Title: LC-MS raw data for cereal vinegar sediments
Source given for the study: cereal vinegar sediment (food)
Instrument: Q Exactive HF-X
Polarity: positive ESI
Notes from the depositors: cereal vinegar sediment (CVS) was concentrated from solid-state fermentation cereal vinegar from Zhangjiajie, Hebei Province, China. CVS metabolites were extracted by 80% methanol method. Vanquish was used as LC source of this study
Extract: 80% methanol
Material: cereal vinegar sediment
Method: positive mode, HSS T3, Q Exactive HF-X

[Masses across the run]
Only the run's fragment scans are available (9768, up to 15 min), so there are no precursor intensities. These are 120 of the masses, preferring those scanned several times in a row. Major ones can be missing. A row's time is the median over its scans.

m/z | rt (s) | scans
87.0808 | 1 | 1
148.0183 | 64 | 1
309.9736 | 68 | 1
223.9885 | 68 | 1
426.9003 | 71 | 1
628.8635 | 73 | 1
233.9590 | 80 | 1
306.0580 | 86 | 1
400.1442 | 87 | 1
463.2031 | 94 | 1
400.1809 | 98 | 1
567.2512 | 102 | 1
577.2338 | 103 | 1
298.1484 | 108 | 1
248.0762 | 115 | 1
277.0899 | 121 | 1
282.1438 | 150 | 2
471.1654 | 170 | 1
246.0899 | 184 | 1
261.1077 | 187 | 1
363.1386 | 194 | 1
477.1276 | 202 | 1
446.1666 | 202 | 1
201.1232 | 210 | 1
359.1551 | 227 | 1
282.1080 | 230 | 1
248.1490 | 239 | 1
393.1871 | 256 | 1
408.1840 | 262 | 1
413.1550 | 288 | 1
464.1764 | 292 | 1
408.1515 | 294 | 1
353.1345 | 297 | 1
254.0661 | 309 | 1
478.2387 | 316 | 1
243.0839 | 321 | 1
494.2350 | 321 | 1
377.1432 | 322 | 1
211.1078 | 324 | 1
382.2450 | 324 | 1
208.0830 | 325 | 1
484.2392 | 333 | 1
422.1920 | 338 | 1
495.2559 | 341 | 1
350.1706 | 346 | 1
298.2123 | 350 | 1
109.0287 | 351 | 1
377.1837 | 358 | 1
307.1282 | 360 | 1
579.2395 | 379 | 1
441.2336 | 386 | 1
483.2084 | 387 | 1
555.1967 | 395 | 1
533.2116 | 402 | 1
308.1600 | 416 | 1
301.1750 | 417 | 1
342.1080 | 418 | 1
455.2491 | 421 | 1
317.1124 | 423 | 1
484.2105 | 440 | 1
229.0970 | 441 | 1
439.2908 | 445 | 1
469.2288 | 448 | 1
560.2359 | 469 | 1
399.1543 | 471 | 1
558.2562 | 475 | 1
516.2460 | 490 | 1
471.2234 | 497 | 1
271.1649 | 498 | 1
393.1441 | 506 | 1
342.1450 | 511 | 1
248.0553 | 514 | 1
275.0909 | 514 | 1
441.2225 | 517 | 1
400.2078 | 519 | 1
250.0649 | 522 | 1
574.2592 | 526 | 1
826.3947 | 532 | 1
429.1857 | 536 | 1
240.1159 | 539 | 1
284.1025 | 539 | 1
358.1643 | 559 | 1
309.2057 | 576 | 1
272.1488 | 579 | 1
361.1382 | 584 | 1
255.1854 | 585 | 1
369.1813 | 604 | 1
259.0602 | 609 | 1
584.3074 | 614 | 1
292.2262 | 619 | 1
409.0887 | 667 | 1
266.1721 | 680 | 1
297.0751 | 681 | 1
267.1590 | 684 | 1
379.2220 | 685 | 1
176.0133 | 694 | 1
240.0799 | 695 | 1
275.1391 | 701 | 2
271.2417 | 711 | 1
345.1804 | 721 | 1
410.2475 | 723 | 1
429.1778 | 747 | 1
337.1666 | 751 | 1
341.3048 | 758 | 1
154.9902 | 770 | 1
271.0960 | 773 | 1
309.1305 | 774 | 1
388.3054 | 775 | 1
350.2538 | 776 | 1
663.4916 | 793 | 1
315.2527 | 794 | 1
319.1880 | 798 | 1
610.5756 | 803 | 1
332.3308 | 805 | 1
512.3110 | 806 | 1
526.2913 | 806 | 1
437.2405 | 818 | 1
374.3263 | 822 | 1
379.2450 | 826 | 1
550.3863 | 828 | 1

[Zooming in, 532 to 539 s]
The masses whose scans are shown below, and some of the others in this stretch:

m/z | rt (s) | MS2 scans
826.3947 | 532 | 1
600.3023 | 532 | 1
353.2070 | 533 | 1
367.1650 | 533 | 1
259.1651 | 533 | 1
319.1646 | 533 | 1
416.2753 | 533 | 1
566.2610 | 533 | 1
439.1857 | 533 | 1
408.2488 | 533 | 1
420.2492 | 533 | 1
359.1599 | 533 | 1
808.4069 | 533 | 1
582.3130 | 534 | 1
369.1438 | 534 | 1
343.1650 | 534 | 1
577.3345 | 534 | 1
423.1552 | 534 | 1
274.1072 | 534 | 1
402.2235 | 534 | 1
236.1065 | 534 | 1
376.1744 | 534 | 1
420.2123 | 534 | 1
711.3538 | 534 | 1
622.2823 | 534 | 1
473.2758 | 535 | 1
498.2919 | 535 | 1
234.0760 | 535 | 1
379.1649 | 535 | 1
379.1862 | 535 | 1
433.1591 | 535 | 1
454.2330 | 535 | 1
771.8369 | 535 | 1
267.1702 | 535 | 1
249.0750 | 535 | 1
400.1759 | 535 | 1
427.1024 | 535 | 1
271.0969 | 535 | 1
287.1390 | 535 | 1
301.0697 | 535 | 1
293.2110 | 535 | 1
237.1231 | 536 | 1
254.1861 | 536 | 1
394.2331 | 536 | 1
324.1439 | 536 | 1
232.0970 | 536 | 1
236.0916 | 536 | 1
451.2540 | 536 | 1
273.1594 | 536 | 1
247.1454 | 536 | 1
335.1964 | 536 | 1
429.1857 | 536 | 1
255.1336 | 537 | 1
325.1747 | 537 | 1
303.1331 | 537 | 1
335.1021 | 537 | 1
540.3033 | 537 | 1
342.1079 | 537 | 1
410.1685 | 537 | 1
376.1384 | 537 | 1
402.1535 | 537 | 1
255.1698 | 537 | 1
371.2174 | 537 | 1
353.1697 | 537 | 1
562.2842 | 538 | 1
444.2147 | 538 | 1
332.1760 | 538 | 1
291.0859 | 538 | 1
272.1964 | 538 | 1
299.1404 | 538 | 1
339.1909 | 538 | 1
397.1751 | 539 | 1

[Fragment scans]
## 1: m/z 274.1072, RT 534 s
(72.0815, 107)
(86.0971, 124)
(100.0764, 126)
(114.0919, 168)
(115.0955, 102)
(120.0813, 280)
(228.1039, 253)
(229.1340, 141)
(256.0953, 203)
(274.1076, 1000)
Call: Ion formula C15H16NO4+; adduct and structure open. (p = 0.99).
Annotated peaks:
  274.1076 = C15H16NO4+ precursor
  120.0813 = C8H10N+ (C7H6O4 lost)
  100.0764 = C5H10NO+ (C10H6O3 lost)
  72.0815 = C4H10N+

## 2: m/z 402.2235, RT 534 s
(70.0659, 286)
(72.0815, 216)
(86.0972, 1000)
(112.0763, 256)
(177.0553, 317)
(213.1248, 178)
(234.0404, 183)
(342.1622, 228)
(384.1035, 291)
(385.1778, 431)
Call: Small ions: 112.0763 C6H10NO+, 86.0972 C5H12N+, 72.0815 C4H10N+, 70.0659 C4H8N+. Formula: undetermined. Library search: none.

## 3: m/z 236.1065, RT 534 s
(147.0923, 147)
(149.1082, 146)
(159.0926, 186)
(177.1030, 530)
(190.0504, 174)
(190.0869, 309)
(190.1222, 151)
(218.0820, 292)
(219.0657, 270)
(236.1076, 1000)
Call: Small ions: 159.0926 C10H11N2+. Formula: undetermined. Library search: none.

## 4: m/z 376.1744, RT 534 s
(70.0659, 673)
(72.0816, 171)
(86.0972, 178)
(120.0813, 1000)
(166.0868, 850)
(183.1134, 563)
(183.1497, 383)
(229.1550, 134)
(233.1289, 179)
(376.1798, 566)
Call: Small ions: 120.0813 C8H10N+, 86.0972 C5H12N+, 72.0816 C4H10N+, 70.0659 C4H8N+. Formula: undetermined. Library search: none.

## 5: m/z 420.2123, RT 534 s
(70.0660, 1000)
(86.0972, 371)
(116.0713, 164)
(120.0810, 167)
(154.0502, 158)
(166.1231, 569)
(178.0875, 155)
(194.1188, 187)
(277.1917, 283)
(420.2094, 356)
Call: Best ion formula, uncertain: C21H30N3O6+. (p = 0.53).
Annotated peaks:
  277.1917 = C16H25N2O2+ (C5H5NO4 lost)
  194.1188 = C11H16NO2+
  178.0875 = C10H12NO2+
  166.1231 = C10H16NO+
  154.0502 = C7H8NO3+
  120.0810 = C8H10N+
  116.0713 = C5H10NO2+
  86.0972 = C5H12N+
  70.0660 = C4H8N+

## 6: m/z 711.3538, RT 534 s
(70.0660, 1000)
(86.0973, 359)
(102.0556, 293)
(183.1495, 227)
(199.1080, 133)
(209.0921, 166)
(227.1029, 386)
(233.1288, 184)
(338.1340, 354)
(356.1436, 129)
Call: Small ions: 102.0556 C4H8NO2+, 86.0973 C5H12N+. Formula: undetermined. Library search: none.

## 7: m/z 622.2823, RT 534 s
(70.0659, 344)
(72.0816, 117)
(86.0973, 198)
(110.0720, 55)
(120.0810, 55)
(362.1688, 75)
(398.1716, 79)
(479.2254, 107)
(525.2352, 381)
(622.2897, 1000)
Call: Likely formula C30H41N5O8 ([M+Na]+, ion C30H41N5NaO8+). Another ion of the same compound would help confirm this. (p = 0.77).
Annotated peaks:
  622.2897 = C30H41N5NaO8+ precursor
  479.2254 = C21H34N3NaO8+•
  362.1688 = C13H24N5O7+
  120.0810 = C8H10N+
  110.0720 = C5H8N3+
  86.0973 = C5H12N+
  72.0816 = C4H10N+
  70.0659 = C4H8N+

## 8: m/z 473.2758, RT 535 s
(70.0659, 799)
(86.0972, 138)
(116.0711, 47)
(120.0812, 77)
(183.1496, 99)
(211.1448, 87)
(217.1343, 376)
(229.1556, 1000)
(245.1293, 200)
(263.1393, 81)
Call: Likely formula C25H36N4O5 ([M+H]+, ion C25H37N4O5+). (p = 0.94).
Annotated peaks:
  263.1393 = C14H19N2O3+
  245.1293 = C14H17N2O2+
  229.1556 = C11H21N2O3+
  217.1343 = C13H17N2O+
  211.1448 = C11H19N2O2+
  183.1496 = C10H19N2O+
  120.0812 = C8H10N+
  116.0711 = C5H10NO2+
  86.0972 = C5H12N+
  70.0659 = C4H8N+
Candidates for C25H36N4O5 [M+H]+, with the chance of each:
  CCC(C)C(NC(=O)C1CCCN1C(=O)C(Cc1ccccc1)NC(=O)C1CCCN1)C(=O)O (in silico) 0.16
  CC(C)CC(NC(=O)C1CCCN1C(=O)C(Cc1ccccc1)NC(=O)C1CCCN1)C(=O)O (in silico) 0.05
  none of these 0.79

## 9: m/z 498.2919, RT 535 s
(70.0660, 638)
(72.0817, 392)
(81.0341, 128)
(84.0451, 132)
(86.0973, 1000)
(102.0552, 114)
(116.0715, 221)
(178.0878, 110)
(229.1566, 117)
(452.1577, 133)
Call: Best ion formula, uncertain: C23H40N5O7+. Another ion of the same compound would help confirm this. (p = 0.86).
Annotated peaks:
  229.1566 = C11H21N2O3+
  178.0878 = C10H12NO2+
  116.0715 = C5H10NO2+
  102.0552 = C4H8NO2+
  86.0973 = C5H12N+
  84.0451 = C4H6NO+
  81.0341 = C5H5O+
  72.0817 = C4H10N+
  70.0660 = C4H8N+

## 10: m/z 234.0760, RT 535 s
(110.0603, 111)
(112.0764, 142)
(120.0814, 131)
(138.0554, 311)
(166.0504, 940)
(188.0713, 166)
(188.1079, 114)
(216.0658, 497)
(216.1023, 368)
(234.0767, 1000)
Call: Likely formula C12H11NO4 ([M+H]+, ion C12H12NO4+). (p = 0.94).
Annotated peaks:
  234.0767 = C12H12NO4+ precursor
  216.0658 = C12H10NO3+ (H2O lost)
  188.0713 = C11H10NO2+ (CH2O2 lost)
  166.0504 = C8H8NO3+ (C4H4O lost)
  138.0554 = C7H8NO2+ (C5H4O2 lost)
  120.0814 = C8H10N+ (C4H2O4 lost)
  110.0603 = C6H8NO+ (C6H4O3 lost)

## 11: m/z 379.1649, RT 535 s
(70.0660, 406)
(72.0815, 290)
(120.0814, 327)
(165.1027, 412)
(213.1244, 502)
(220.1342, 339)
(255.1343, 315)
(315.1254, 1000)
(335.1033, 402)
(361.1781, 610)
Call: Small ions: 165.1027 C9H13N2O+, 120.0814 C8H10N+, 72.0815 C4H10N+, 70.0660 C4H8N+. Formula: undetermined. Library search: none.

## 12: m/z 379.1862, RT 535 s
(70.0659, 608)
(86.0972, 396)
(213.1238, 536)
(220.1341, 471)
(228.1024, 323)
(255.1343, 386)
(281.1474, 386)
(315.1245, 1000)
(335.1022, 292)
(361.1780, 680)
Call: Best ion formula, uncertain: C19H27N2O6+. This scan alone may not settle the call. (p = 0.71).
Annotated peaks:
  361.1780 = C19H25N2O5+ (H2O lost)
  315.1245 = C18H19O5+
  255.1343 = C12H19N2O4+ (C7H8O2 lost)
  228.1024 = C14H14NO2+ (C5H13NO4 lost)
  220.1341 = C13H18NO2+ (C6H9NO4 lost)
  213.1238 = C10H17N2O3+ (C9H10O3 lost)
  86.0972 = C5H12N+
  70.0659 = C4H8N+

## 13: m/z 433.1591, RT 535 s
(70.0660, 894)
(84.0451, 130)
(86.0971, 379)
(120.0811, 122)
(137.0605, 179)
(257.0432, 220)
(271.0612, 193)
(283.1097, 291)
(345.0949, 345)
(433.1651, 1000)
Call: Small ions: 137.0605 C8H9O2+, 120.0811 C8H10N+, 86.0971 C5H12N+, 84.0451 C4H6NO+. Formula: undetermined. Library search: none.

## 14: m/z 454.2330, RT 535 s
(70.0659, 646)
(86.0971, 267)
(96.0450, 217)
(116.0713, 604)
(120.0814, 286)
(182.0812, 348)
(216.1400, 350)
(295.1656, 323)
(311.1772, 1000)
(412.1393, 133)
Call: Small ions: 120.0814 C8H10N+, 116.0713 C5H10NO2+, 96.0450 C5H6NO+, 86.0971 C5H12N+, 70.0659 C4H8N+. Formula: undetermined. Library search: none.

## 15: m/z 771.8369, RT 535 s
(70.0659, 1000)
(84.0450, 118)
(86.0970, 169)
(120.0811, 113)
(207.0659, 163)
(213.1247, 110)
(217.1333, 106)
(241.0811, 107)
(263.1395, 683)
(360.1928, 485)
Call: Small ions: 120.0811 C8H10N+, 86.0970 C5H12N+, 84.0450 C4H6NO+, 70.0659 C4H8N+. Formula: undetermined. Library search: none.

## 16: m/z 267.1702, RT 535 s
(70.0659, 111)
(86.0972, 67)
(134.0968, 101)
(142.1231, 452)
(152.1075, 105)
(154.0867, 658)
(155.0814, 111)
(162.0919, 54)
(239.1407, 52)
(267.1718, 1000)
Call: Ion formula C14H23N2O3+; adduct and structure open. (p = 0.96).
Annotated peaks:
  267.1718 = C14H23N2O3+ precursor
  239.1407 = C12H19N2O3+ (C2H4 lost)
  162.0919 = C10H12NO+ (C4H11NO2 lost)
  155.0814 = C7H11N2O2+ (C7H12O lost)
  154.0867 = C8H12NO2+ (C6H11NO lost)
  152.1075 = C9H14NO+ (C5H9NO2 lost)
  142.1231 = C8H16NO+ (C6H7NO2 lost)
  134.0968 = C9H12N+ (C5H11NO3 lost)
  86.0972 = C5H12N+ (C9H11NO3 lost)
  70.0659 = C4H8N+ (C10H15NO3 lost)

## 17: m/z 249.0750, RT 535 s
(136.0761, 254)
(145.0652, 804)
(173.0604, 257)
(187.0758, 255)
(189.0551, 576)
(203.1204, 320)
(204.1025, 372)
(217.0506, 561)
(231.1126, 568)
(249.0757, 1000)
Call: Precursor loses CH4O to 217.0506, C2H4O2 to 189.0551. Formula: undetermined. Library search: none.

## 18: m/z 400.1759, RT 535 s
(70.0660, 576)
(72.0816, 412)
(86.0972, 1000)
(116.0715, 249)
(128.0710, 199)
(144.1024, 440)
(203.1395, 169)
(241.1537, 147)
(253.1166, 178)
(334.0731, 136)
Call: Small ions: 144.1024 C7H14NO2+, 128.0710 C6H10NO2+, 116.0715 C5H10NO2+, 86.0972 C5H12N+, 72.0816 C4H10N+. Formula: undetermined. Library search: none.

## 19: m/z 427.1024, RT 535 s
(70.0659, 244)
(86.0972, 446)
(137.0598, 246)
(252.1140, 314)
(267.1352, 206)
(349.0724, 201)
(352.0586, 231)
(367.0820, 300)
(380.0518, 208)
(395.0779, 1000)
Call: Precursor loses CH4O to 395.0779, C2H4O2 to 367.0820. Small ions: 86.0972 C5H12N+, 70.0659 C4H8N+. Formula: undetermined. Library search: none.

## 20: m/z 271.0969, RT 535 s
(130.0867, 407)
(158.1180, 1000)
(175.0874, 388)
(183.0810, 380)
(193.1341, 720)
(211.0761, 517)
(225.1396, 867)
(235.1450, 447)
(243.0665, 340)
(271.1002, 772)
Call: Precursor loses C2H4 to 243.0665, C2H4O2 to 211.0761. Small ions: 130.0867 C6H12NO2+. Formula: undetermined. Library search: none.

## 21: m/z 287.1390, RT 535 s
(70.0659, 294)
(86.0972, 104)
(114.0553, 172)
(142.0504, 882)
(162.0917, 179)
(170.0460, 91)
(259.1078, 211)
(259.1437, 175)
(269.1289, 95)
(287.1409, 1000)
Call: Likely formula C16H18N2O3 ([M+H]+, ion C16H19N2O3+). (p = 0.85).
Annotated peaks:
  287.1409 = C16H19N2O3+ precursor
  269.1289 = C16H17N2O2+ (H2O lost)
  259.1078 = C14H15N2O3+ (C2H4 lost)
  162.0917 = C10H12NO+ (C6H7NO2 lost)
  142.0504 = C6H8NO3+ (C10H11N lost)
  114.0553 = C5H8NO2+ (C11H11NO lost)
  86.0972 = C5H12N+
  70.0659 = C4H8N+

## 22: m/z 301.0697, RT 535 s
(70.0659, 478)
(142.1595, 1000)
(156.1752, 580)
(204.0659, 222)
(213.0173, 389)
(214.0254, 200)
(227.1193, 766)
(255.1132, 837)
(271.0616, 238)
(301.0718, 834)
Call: Precursor loses CH2O to 271.0616. Small ions: 70.0659 C4H8N+. Formula: undetermined. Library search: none.

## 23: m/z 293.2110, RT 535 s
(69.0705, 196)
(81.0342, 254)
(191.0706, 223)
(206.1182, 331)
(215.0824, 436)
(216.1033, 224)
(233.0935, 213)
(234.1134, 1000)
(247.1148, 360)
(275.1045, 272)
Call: Small ions: 81.0342 C5H5O+, 69.0705 C5H9+. Formula: undetermined. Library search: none.

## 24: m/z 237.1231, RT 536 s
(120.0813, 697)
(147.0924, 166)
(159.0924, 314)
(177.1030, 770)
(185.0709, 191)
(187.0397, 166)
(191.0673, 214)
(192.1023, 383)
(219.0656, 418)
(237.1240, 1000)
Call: Ion formula C12H17N2O3+; adduct and structure open. (p = 1.00).
Annotated peaks:
  237.1240 = C12H17N2O3+ precursor
  192.1023 = C11H14NO2+ (CH3NO lost)
  185.0709 = C11H9N2O+
  177.1030 = C10H13N2O+ (C2H4O2 lost)
  159.0924 = C10H11N2+ (C2H6O3 lost)
  147.0924 = C9H11N2+ (C3H6O3 lost)
  120.0813 = C8H10N+ (C4H7NO3 lost)

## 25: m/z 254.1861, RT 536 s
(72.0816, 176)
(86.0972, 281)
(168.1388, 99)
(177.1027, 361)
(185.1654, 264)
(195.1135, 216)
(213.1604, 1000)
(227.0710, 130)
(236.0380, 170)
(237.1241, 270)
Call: Best ion formula, uncertain: C13H24N3O2+. (p = 0.55).
Annotated peaks:
  213.1604 = C11H21N2O2+ (C2H3N lost)
  195.1135 = C10H15N2O2+ (C3H9N lost)
  185.1654 = C10H21N2O+ (C3H3NO lost)
  177.1027 = C10H13N2O+
  168.1388 = C10H18NO+ (C3H6N2O lost)
  86.0972 = C5H12N+ (C8H12N2O2 lost)
  72.0816 = C4H10N+ (C9H14N2O2 lost)

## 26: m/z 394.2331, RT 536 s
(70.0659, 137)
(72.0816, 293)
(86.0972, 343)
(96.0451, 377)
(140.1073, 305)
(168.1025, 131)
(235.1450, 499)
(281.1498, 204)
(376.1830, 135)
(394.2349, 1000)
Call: Likely formula C20H31N3O5 ([M+H]+, ion C20H32N3O5+). (p = 0.81).
Annotated peaks:
  394.2349 = C20H32N3O5+ precursor
  281.1498 = C14H21N2O4+ (C6H11NO lost)
  235.1450 = C13H19N2O2+ (C7H13NO3 lost)
  168.1025 = C9H14NO2+
  140.1073 = C8H14NO+
  96.0451 = C5H6NO+
  86.0972 = C5H12N+
  72.0816 = C4H10N+
  70.0659 = C4H8N+

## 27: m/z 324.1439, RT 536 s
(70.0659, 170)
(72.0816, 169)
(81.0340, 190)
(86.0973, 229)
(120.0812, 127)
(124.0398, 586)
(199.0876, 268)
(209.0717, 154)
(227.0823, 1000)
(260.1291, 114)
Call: Best ion formula, uncertain: C16H22NO6+. Another ion of the same compound would help confirm this. (p = 0.61).
Annotated peaks:
  260.1291 = C15H18NO3+ (CH2O2 + H2O lost)
  124.0398 = C6H6NO2+
  120.0812 = C8H10N+
  86.0973 = C5H12N+
  81.0340 = C5H5O+
  72.0816 = C4H10N+
  70.0659 = C4H8N+

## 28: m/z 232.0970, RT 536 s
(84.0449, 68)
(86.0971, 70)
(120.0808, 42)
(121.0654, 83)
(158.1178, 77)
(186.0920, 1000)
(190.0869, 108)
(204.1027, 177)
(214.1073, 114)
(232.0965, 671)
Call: Ion formula C13H14NO3+; adduct and structure open. (p = 0.99).
Annotated peaks:
  232.0965 = C13H14NO3+ precursor
  204.1027 = C12H14NO2+ (CO lost)
  190.0869 = C11H12NO2+ (C2H2O lost)
  186.0920 = C12H12NO+ (CH2O2 lost)
  121.0654 = C8H9O+ (C5H5NO2 lost)
  120.0808 = C8H10N+ (C5H4O3 lost)
  84.0449 = C4H6NO+ (C9H8O2 lost)

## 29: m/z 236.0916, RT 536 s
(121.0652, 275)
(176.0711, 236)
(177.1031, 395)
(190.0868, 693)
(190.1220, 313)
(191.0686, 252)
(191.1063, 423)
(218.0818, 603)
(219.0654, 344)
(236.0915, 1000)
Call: Ion formula C12H14NO4+; adduct and structure open. (p = 0.99).
Annotated peaks:
  236.0915 = C12H14NO4+ precursor
  219.0654 = C12H11O4+ (NH3 lost)
  218.0818 = C12H12NO3+ (H2O lost)
  190.0868 = C11H12NO2+ (CH2O2 lost)
  176.0711 = C10H10NO2+ (C2H4O2 lost)
  121.0652 = C8H9O+ (C4H5NO3 lost)

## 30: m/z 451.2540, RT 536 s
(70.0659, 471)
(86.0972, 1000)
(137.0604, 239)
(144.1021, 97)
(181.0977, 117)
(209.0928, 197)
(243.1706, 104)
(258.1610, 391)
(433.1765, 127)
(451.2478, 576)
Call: Small ions: 144.1021 C7H14NO2+, 137.0604 C8H9O2+, 86.0972 C5H12N+, 70.0659 C4H8N+. Formula: undetermined. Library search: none.

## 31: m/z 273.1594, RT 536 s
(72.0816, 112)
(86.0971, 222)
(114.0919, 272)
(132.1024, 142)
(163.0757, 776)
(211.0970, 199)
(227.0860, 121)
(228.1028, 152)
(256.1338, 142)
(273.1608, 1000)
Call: Likely formula C16H20N2O2 ([M+H]+, ion C16H21N2O2+). (p = 0.92).
Annotated peaks:
  273.1608 = C16H21N2O2+ precursor
  256.1338 = C16H18NO2+ (NH3 lost)
  228.1028 = C14H14NO2+ (C2H7N lost)
  163.0757 = C10H11O2+ (C6H10N2 lost)
  132.1024 = C6H14NO2+ (C10H7N lost)
  114.0919 = C6H12NO+ (C10H9NO lost)
  86.0971 = C5H12N+ (C11H9NO2 lost)
  72.0816 = C4H10N+

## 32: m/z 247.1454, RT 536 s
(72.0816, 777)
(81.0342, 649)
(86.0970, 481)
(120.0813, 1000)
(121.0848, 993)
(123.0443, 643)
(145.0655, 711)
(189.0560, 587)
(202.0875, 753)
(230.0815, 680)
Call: Precursor loses C2H7N to 202.0875. Small ions: 123.0443 C7H7O2+, 120.0813 C8H10N+, 86.0970 C5H12N+, 81.0342 C5H5O+, 72.0816 C4H10N+. Formula: undetermined. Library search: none.

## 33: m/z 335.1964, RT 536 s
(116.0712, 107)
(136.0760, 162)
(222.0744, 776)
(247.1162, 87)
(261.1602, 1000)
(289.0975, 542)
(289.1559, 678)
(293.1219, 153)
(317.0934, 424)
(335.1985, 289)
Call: Likely formula C18H26N2O4 ([M+H]+, ion C18H27N2O4+). (p = 0.81).
Annotated peaks:
  335.1985 = C18H27N2O4+ precursor
  289.1559 = C16H21N2O3+ (C2H6O lost)
  261.1602 = C15H21N2O2+ (C3H6O2 lost)
  136.0760 = C8H10NO+ (C10H17NO3 lost)
  116.0712 = C5H10NO2+

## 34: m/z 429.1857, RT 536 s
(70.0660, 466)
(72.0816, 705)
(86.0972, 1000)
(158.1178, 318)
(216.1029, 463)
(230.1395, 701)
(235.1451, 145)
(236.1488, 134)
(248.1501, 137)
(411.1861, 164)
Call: Small ions: 158.1178 C8H16NO2+, 86.0972 C5H12N+. Formula: undetermined. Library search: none.

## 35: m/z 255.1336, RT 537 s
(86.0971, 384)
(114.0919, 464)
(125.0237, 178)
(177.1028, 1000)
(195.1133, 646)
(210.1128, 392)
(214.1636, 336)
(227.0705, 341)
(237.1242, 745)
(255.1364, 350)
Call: Ion formula C12H19N2O4+; adduct and structure open. (p = 0.99).
Annotated peaks:
  255.1364 = C12H19N2O4+ precursor
  237.1242 = C12H17N2O3+ (H2O lost)
  210.1128 = C11H16NO3+ (CH3NO lost)
  195.1133 = C10H15N2O2+ (C2H4O2 lost)
  177.1028 = C10H13N2O+ (C2H6O3 lost)
  125.0237 = C6H5O3+ (C6H14N2O lost)
  114.0919 = C6H12NO+ (C6H7NO3 lost)
  86.0971 = C5H12N+ (C7H7NO4 lost)

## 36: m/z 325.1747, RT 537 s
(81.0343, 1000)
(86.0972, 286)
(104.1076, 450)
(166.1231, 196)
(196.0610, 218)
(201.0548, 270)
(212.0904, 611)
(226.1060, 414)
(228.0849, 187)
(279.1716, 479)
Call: Precursor loses CH2O2 to 279.1716. Small ions: 166.1231 C10H16NO+, 104.1076 C5H14NO+, 86.0972 C5H12N+, 81.0343 C5H5O+. Formula: undetermined. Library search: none.

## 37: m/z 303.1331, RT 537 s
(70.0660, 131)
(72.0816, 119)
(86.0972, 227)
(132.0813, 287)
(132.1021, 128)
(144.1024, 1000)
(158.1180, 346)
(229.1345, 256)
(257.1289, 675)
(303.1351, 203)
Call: Best ion formula, uncertain: C16H19N2O4+. (p = 0.53).
Annotated peaks:
  303.1351 = C16H19N2O4+ precursor
  257.1289 = C15H17N2O2+ (CH2O2 lost)
  229.1345 = C14H17N2O+ (C2H2O3 lost)
  144.1024 = C7H14NO2+ (C9H5NO2 lost)
  132.1021 = C6H14NO2+ (C10H5NO2 lost)
  132.0813 = C9H10N+ (C7H9NO4 lost)
  86.0972 = C5H12N+
  72.0816 = C4H10N+
  70.0660 = C4H8N+

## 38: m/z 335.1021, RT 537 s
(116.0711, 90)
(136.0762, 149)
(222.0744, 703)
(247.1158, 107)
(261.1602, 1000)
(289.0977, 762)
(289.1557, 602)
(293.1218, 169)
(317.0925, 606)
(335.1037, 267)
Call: Best ion formula, uncertain: C19H15N2O4+. This scan alone may not settle the call.

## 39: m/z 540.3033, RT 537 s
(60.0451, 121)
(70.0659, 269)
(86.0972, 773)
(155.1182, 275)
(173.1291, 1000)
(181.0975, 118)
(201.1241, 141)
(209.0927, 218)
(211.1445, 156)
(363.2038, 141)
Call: Likely formula C25H41N5O8 ([M+H]+, ion C25H42N5O8+). (p = 0.86).
Annotated peaks:
  211.1445 = C11H19N2O2+
  209.0927 = C10H13N2O3+
  201.1241 = C9H17N2O3+
  181.0975 = C9H13N2O2+
  173.1291 = C8H17N2O2+
  155.1182 = C8H15N2O+
  86.0972 = C5H12N+
  70.0659 = C4H8N+
  60.0451 = C2H6NO+

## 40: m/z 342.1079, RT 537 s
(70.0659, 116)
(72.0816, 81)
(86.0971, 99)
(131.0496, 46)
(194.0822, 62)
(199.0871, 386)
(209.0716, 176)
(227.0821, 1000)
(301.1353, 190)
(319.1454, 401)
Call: Small ions: 86.0971 C5H12N+, 72.0816 C4H10N+, 70.0659 C4H8N+. Formula: undetermined. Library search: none.

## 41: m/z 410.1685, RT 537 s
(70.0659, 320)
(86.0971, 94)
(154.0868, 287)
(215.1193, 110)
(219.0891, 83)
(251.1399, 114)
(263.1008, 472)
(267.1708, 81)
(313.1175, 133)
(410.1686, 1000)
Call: Small ions: 154.0868 C8H12NO2+, 86.0971 C5H12N+, 70.0659 C4H8N+. Formula: undetermined. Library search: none.

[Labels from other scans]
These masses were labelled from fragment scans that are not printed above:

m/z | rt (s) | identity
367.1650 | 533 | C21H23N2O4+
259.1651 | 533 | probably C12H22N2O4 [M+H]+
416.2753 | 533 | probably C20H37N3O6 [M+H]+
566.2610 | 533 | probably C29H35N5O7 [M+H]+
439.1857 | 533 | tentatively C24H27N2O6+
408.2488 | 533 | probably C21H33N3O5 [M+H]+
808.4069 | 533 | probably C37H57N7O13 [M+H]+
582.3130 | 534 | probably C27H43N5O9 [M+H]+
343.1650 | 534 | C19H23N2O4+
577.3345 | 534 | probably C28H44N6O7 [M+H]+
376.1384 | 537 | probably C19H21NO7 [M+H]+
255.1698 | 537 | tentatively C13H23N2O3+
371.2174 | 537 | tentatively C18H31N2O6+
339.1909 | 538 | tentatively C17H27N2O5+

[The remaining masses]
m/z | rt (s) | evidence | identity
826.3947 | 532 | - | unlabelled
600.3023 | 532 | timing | probably [M+H]+ of the molecule that gives 622.2823 (C30H41N5O8)
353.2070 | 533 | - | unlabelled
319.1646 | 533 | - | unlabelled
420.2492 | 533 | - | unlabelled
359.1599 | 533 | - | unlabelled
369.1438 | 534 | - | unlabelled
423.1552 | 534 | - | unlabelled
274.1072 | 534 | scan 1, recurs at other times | C15H16NO4+ (perhaps background, or a peak's tail)
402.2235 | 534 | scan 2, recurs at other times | unlabelled (perhaps background, or a peak's tail)
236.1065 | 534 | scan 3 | unlabelled
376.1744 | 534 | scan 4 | unlabelled
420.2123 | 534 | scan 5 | tentatively C21H30N3O6+
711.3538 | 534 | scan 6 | unlabelled
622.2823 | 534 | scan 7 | probably C30H41N5O8 [M+Na]+
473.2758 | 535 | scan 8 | probably C25H36N4O5 [M+H]+
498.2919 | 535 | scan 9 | tentatively C23H40N5O7+
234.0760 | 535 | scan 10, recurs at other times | probably C12H11NO4 [M+H]+ (perhaps background, or a peak's tail)
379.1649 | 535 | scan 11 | unlabelled
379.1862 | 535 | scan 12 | tentatively C19H27N2O6+
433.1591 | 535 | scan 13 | unlabelled
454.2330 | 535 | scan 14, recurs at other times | unlabelled (perhaps background, or a peak's tail)
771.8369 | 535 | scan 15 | unlabelled
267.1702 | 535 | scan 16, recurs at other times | C14H23N2O3+ (perhaps background, or a peak's tail)
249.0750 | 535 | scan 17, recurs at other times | unlabelled (perhaps background, or a peak's tail)
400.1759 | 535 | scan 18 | unlabelled
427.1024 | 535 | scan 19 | unlabelled
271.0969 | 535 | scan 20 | unlabelled
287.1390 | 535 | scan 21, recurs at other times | probably C16H18N2O3 [M+H]+ (perhaps background, or a peak's tail)
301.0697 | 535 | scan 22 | unlabelled
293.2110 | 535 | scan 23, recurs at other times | unlabelled (perhaps background, or a peak's tail)
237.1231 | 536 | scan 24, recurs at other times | C12H17N2O3+ (perhaps background, or a peak's tail)
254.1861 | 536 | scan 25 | tentatively C13H24N3O2+
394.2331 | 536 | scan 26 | probably C20H31N3O5 [M+H]+
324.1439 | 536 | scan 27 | tentatively C16H22NO6+
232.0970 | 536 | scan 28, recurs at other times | C13H14NO3+ (perhaps background, or a peak's tail)
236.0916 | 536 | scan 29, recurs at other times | C12H14NO4+ (perhaps background, or a peak's tail)
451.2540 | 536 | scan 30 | unlabelled
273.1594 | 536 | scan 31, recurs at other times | probably C16H20N2O2 [M+H]+ (perhaps background, or a peak's tail)
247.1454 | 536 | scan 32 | unlabelled
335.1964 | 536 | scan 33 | probably C18H26N2O4 [M+H]+
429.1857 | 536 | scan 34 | unlabelled
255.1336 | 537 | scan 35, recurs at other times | C12H19N2O4+ (perhaps background, or a peak's tail)
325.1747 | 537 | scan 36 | unlabelled
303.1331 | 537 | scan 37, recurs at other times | tentatively C16H19N2O4+ (perhaps background, or a peak's tail)
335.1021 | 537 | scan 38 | tentatively C19H15N2O4+
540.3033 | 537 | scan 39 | probably C25H41N5O8 [M+H]+
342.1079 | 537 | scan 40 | unlabelled
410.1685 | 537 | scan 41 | unlabelled
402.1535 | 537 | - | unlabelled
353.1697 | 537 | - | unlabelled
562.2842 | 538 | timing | probably [M+Na]+ of the molecule that gives 540.3033 (C25H41N5O8)
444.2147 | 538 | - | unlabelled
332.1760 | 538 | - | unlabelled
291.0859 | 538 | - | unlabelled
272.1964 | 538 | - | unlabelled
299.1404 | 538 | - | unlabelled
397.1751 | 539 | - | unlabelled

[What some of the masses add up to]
- At 534 s, 2 masses probably come from one molecule, C30H41N5O8: 622.2823 [M+Na]+ and 600.3023 [M+H]+.
- At 537 s, 2 masses probably come from one molecule, C25H41N5O8: 540.3033 [M+H]+ and 562.2842 [M+Na]+.